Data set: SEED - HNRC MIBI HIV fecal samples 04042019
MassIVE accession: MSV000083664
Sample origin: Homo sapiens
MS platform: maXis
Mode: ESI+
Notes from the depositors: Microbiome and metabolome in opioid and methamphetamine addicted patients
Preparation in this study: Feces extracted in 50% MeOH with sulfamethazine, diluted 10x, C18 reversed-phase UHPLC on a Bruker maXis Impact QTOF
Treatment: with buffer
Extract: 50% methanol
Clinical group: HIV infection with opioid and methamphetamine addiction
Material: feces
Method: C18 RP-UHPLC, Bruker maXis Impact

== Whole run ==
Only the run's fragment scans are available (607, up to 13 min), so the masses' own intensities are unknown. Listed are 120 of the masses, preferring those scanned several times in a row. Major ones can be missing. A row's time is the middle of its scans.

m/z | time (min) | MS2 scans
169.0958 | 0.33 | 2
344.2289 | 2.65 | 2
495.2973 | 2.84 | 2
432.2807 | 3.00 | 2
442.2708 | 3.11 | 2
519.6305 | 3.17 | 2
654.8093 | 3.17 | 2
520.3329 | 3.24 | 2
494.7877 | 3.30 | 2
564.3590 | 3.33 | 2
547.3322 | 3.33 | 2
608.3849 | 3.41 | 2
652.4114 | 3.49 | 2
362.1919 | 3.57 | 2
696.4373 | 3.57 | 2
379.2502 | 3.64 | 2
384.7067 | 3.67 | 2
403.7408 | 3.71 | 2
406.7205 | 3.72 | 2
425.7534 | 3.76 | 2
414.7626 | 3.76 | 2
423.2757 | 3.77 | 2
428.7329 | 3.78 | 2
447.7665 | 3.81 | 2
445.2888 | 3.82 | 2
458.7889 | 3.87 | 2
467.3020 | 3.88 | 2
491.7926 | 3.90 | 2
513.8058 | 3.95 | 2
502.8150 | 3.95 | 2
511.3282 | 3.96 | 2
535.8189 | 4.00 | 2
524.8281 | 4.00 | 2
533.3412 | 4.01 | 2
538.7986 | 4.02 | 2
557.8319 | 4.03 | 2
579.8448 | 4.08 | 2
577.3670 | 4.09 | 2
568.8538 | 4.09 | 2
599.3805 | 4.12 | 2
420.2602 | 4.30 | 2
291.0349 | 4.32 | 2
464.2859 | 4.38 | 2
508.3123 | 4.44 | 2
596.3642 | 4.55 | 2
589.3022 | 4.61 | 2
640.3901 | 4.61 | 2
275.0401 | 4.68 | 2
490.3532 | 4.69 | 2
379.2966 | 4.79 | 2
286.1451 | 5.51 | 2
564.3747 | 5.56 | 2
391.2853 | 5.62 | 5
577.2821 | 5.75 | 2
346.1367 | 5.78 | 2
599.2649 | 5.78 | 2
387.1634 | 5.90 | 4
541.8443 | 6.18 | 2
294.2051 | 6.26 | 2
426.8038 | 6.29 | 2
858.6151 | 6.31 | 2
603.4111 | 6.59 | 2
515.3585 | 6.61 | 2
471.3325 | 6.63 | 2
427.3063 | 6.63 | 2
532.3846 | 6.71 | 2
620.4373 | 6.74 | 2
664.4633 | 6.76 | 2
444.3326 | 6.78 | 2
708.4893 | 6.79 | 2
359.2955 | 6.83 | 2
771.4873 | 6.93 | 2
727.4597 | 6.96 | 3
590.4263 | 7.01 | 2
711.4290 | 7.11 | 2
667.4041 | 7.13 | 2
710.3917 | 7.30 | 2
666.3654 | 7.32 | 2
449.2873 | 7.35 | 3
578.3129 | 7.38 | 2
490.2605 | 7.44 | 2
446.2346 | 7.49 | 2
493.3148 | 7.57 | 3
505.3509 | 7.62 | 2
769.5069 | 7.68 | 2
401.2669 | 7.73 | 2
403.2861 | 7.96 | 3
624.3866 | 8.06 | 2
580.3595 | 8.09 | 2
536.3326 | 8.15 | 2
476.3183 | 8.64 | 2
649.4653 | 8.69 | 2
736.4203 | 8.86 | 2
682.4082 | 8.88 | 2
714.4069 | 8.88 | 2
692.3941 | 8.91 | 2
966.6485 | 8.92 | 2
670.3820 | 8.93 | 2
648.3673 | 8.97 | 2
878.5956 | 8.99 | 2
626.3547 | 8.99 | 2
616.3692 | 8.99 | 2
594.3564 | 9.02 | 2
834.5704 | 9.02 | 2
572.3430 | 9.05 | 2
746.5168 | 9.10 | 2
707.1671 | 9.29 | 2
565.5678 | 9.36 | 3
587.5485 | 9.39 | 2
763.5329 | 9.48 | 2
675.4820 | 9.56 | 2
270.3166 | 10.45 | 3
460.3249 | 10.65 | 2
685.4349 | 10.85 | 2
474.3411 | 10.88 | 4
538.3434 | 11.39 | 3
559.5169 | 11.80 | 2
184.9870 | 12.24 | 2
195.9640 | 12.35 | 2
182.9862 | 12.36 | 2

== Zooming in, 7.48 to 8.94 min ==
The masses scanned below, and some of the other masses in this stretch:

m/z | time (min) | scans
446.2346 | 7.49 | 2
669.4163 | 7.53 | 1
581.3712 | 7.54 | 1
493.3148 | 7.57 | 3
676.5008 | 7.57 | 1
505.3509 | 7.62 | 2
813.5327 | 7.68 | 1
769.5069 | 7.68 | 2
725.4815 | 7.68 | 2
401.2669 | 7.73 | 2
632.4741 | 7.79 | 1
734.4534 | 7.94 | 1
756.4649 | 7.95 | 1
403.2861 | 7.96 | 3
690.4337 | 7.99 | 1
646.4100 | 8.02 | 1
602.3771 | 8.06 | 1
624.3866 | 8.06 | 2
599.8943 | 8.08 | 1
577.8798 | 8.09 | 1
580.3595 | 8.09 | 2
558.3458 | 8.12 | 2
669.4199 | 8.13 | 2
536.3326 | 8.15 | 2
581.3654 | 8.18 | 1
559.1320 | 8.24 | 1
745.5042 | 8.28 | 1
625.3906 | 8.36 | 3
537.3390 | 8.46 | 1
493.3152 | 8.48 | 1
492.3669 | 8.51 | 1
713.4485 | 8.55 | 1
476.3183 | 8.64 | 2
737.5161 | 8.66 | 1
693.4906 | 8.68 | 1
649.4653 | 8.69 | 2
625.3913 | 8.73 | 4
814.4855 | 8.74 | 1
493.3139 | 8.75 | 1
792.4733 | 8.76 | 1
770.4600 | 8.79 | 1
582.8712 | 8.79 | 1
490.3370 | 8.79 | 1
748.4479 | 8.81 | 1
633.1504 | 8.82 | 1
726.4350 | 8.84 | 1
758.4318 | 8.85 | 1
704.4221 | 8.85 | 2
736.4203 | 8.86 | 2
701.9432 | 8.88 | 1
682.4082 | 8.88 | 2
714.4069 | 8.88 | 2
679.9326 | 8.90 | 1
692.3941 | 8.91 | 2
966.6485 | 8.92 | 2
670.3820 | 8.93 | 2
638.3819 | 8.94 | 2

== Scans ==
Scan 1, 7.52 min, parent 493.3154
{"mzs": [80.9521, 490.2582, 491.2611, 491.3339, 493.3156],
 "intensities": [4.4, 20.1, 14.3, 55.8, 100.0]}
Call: Ion formula probably C26H46NaO7+. This ion alone may not settle the call.

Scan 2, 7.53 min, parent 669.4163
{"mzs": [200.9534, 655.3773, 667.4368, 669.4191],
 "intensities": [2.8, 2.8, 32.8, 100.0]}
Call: Ion formula probably C34H62NaO11+. This ion alone may not settle the call.

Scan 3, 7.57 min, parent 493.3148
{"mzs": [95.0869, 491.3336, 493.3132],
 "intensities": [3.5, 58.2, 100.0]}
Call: Ion formula probably C26H46NaO7+. This ion alone may not settle the call.

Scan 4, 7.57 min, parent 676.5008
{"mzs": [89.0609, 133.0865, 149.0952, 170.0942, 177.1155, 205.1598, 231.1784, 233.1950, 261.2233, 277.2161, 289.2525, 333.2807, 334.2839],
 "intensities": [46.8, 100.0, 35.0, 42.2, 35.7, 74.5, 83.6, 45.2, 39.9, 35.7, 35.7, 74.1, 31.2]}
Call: Ion formula probably C36H70NO10+.
Fragment ions:
- 205.1598 C14H21O+
- 261.2233 C18H29O+
- 333.2807 C22H37O2+

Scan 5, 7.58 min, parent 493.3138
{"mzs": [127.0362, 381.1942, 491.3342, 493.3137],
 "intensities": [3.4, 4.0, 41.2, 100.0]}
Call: Ion formula probably C26H46NaO7+. This ion alone may not settle the call.

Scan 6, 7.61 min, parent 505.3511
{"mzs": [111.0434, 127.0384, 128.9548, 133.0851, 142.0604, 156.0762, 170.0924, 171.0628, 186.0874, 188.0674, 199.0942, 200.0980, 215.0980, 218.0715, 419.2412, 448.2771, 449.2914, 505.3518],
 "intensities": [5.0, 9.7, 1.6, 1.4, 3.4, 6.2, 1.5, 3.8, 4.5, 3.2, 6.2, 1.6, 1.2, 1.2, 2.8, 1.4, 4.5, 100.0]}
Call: Likely formula C28H50O6 ([M+Na]+, ion C28H50NaO6+).
Fragment ions:
- 111.0434 C4H8NaO2+
- 127.0384 C4H8NaO3+
- 199.0942 C8H16NaO4+
- 419.2412 C22H36NaO6+ loss of C6H14
- 449.2914 C24H42NaO6+ loss of C4H8
- 505.3518 C28H50NaO6+ precursor

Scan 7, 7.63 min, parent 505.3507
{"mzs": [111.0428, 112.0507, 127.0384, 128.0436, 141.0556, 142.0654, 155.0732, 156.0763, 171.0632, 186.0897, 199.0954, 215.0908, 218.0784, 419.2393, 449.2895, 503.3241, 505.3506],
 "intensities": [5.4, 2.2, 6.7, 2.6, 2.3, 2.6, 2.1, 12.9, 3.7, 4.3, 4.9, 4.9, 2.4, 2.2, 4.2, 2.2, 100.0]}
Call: Likely formula C28H50O6 ([M+Na]+, ion C28H50NaO6+).
Fragment ions:
- 111.0428 C4H8NaO2+
- 127.0384 C4H8NaO3+
- 141.0556 C7H9O3+
- 171.0632 C6H12NaO4+
- 199.0954 C8H16NaO4+
- 215.0908 C8H16NaO5+
- 449.2895 C24H42NaO6+ loss of C4H8
- 505.3506 C28H50NaO6+ precursor

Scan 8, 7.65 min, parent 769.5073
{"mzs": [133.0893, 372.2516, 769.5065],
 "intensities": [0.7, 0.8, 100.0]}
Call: Likely formula C40H74O12 ([M+Na]+, ion C40H74NaO12+). Likely class: Benzene and substituted derivatives. This ion alone may not settle the call.

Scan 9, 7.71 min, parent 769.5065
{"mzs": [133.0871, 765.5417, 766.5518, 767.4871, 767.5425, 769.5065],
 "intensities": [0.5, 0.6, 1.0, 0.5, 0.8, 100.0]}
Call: Ion formula probably C40H74NaO12+. This ion alone may not settle the call.

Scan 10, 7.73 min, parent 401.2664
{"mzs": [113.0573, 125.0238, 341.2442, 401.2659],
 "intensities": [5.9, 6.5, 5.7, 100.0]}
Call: Ion formula probably C23H38NaO4+.
Fragment ions:
- 113.0573 C4H10NaO2+
- 125.0238 C6H5O3+
- 401.2659 C23H38NaO4+ precursor

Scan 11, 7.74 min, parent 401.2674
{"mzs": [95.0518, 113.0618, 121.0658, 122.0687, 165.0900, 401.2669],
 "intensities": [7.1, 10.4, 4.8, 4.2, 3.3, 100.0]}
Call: Ion formula probably C23H38NaO4+.
Fragment ions:
- 113.0618 C6H9O2+
- 121.0658 C8H9O+
- 165.0900 C8H14NaO2+
- 401.2669 C23H38NaO4+ precursor

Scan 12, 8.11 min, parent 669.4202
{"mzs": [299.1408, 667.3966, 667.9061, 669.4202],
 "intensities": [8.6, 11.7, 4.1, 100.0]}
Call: Ion formula probably C34H62NaO11+. This ion alone may not settle the call.

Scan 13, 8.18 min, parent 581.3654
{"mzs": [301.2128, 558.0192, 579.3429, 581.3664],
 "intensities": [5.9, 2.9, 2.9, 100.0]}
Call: Ion formula probably C30H54NaO9+. This ion alone may not settle the call.

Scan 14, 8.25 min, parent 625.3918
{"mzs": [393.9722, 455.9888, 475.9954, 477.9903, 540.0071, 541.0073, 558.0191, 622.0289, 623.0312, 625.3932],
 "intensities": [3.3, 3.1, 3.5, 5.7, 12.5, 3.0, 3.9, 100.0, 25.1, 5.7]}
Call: Ion formula probably C32H58NaO10+. This ion alone may not settle the call. Much of the strong signal is not assigned to this ion.

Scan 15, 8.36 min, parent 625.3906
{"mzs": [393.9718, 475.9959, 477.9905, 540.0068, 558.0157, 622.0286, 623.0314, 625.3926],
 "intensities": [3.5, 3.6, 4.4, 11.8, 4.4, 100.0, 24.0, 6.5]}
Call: Ion formula probably C32H58NaO10+. This ion alone may not settle the call. Much of the strong signal is not assigned to this ion.

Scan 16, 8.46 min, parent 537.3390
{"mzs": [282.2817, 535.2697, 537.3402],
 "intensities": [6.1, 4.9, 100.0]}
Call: Ion formula probably C28H50NaO8+. This ion alone may not settle the call.

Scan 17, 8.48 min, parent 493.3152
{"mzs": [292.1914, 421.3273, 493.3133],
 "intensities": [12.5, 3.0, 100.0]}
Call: [M+Na]+ of C26H46O7; best candidate, uncertain: CC(C)(C)CC(C)(C)c1ccc(OCCOCCOCCOCCOCCOCCO)cc1. This ion alone may not settle the call.

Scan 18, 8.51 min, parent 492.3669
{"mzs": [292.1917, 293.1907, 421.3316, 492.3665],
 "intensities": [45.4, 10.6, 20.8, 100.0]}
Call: Likely formula C27H51NO5 ([M+Na]+, ion C27H51NNaO5+). Likely class: Carboxylic acids and derivatives.
Fragment ions:
- 292.1917 C15H27NNaO3+
- 492.3665 C27H51NNaO5+ precursor

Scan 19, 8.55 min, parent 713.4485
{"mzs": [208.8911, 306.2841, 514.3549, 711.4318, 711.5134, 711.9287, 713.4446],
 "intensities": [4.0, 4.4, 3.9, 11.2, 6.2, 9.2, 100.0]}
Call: Ion formula probably C36H66NaO12+. This ion alone may not settle the call.

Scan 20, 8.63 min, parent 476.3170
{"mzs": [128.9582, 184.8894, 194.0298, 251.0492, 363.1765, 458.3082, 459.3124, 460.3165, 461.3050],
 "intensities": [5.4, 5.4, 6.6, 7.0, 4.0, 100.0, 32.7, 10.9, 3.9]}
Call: Losses from the precursor: H2O to 458.3082. Tentative formulas, best first: C24H47NO6P+, score 0.34.

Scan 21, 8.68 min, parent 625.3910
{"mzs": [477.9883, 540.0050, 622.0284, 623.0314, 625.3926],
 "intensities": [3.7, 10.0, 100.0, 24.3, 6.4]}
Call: Ion formula probably C32H58NaO10+. This ion alone may not settle the call. Much of the strong signal is not assigned to this ion.

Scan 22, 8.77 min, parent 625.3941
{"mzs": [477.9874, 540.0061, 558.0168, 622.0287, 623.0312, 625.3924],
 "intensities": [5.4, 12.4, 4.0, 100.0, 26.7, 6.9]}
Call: The ion is C32H58NaO10+. This ion alone may not settle the call. Much of the strong signal is not assigned to this ion.

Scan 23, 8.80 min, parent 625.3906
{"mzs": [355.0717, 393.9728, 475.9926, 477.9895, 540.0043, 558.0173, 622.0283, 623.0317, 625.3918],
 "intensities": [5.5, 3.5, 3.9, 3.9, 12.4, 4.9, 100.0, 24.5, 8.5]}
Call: Ion formula probably C32H58NaO10+. This ion alone may not settle the call. Much of the strong signal is not assigned to this ion.

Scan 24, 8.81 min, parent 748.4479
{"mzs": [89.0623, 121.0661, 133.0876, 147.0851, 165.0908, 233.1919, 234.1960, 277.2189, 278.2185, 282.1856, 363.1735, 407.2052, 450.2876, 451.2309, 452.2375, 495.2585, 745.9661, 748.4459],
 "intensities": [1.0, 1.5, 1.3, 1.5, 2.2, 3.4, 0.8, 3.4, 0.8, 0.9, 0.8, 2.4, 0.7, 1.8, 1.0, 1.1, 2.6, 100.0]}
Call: No annotation.

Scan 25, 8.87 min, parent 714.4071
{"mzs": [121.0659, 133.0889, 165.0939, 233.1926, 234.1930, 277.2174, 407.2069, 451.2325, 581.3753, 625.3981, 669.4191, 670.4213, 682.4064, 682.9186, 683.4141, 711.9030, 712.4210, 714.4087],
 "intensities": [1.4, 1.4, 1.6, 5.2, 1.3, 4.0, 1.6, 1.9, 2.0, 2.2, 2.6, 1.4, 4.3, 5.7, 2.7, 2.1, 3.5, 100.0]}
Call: Losses from the precursor: CO2 to 670.4213.

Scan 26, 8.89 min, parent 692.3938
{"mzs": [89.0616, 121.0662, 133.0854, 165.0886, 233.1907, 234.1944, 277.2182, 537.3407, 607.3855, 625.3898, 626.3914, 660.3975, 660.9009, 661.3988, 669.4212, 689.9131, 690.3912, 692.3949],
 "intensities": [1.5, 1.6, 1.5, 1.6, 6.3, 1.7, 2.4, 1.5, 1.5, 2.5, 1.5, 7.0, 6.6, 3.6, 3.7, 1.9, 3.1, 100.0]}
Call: Fragments with one fitting formula: 89.0616 C4H9O2+. Often a marker: 89.0616 (polyethylene glycol unit); isomers are possible.

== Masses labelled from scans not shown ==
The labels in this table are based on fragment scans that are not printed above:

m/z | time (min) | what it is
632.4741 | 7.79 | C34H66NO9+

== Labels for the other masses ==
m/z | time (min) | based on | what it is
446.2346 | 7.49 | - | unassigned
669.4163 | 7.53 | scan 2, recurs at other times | tentatively C34H62NaO11+ (perhaps background, or a peak's tail)
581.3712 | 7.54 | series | likely a PEG-type polymer or detergent, in a series with steps of C2H4O
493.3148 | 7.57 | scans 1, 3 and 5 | tentatively C26H46NaO7+, in a PEG-type series, so probably a contaminant
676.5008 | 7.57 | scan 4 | tentatively C36H70NO10+
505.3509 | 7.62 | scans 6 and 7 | probably C28H50O6 [M+Na]+
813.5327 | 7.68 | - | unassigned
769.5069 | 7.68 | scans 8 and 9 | probably C40H74O12 [M+Na]+
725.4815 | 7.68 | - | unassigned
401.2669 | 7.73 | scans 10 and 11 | tentatively C23H38NaO4+
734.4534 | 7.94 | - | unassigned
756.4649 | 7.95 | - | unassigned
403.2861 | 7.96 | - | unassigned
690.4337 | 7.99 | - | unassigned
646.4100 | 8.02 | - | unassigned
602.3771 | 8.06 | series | likely a PEG-type polymer or detergent, in a series with steps of C2H4O
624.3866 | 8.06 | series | likely a PEG-type polymer or detergent, in a series with steps of C2H4O
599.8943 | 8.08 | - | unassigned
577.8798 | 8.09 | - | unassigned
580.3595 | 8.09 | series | likely a PEG-type polymer or detergent, in a series with steps of C2H4O
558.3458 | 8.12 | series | likely a PEG-type polymer or detergent, in a series with steps of C2H4O
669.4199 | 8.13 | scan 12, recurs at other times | tentatively C34H62NaO11+ (perhaps background, or a peak's tail)
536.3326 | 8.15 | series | likely a PEG-type polymer or detergent, in a series with steps of C2H4O
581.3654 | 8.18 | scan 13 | tentatively C30H54NaO9+
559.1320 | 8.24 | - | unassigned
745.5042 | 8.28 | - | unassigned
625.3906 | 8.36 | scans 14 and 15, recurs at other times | tentatively C32H58NaO10+ (the spectrum may be mixed) (perhaps background, or a peak's tail)
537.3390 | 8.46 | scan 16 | tentatively C28H50NaO8+
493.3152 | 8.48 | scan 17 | tentatively CC(C)(C)CC(C)(C)c1ccc(OCCOCCOCCOCCOCCOCCO)cc1, C26H46O7 [M+Na]+, usually a lab contaminant
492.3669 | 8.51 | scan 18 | probably C27H51NO5 [M+Na]+
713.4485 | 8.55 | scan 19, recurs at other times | tentatively C36H66NaO12+ (perhaps background, or a peak's tail)
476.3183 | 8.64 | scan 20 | unassigned
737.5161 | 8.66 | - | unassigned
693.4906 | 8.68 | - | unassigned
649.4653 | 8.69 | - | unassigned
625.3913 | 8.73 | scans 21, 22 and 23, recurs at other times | tentatively C32H58NaO10+ (the spectrum may be mixed) (perhaps background, or a peak's tail)
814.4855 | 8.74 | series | likely a PEG-type polymer or detergent, in a series with steps of C2H4O
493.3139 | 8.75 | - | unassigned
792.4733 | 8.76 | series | likely a PEG-type polymer or detergent, in a series with steps of C2H4O
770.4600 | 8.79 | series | likely a PEG-type polymer or detergent, in a series with steps of C2H4O
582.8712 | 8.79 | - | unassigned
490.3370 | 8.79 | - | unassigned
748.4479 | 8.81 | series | likely a PEG-type polymer or detergent, in a series with steps of C2H4O
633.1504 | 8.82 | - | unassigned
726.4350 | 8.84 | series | likely a PEG-type polymer or detergent, in a series with steps of C2H4O
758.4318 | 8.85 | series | likely a PEG-type polymer or detergent, in a series with steps of C2H4O
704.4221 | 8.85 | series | likely a PEG-type polymer or detergent, in a series with steps of C2H4O
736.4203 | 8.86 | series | likely a PEG-type polymer or detergent, in a series with steps of C2H4O
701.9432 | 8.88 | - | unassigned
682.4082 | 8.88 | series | likely a PEG-type polymer or detergent, in a series with steps of C2H4O
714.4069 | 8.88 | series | likely a PEG-type polymer or detergent, in a series with steps of C2H4O
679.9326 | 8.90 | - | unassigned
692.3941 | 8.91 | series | likely a PEG-type polymer or detergent, in a series with steps of C2H4O
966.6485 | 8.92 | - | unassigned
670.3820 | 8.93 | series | likely a PEG-type polymer or detergent, in a series with steps of C2H4O
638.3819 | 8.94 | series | likely a PEG-type polymer or detergent, in a series with steps of C2H4O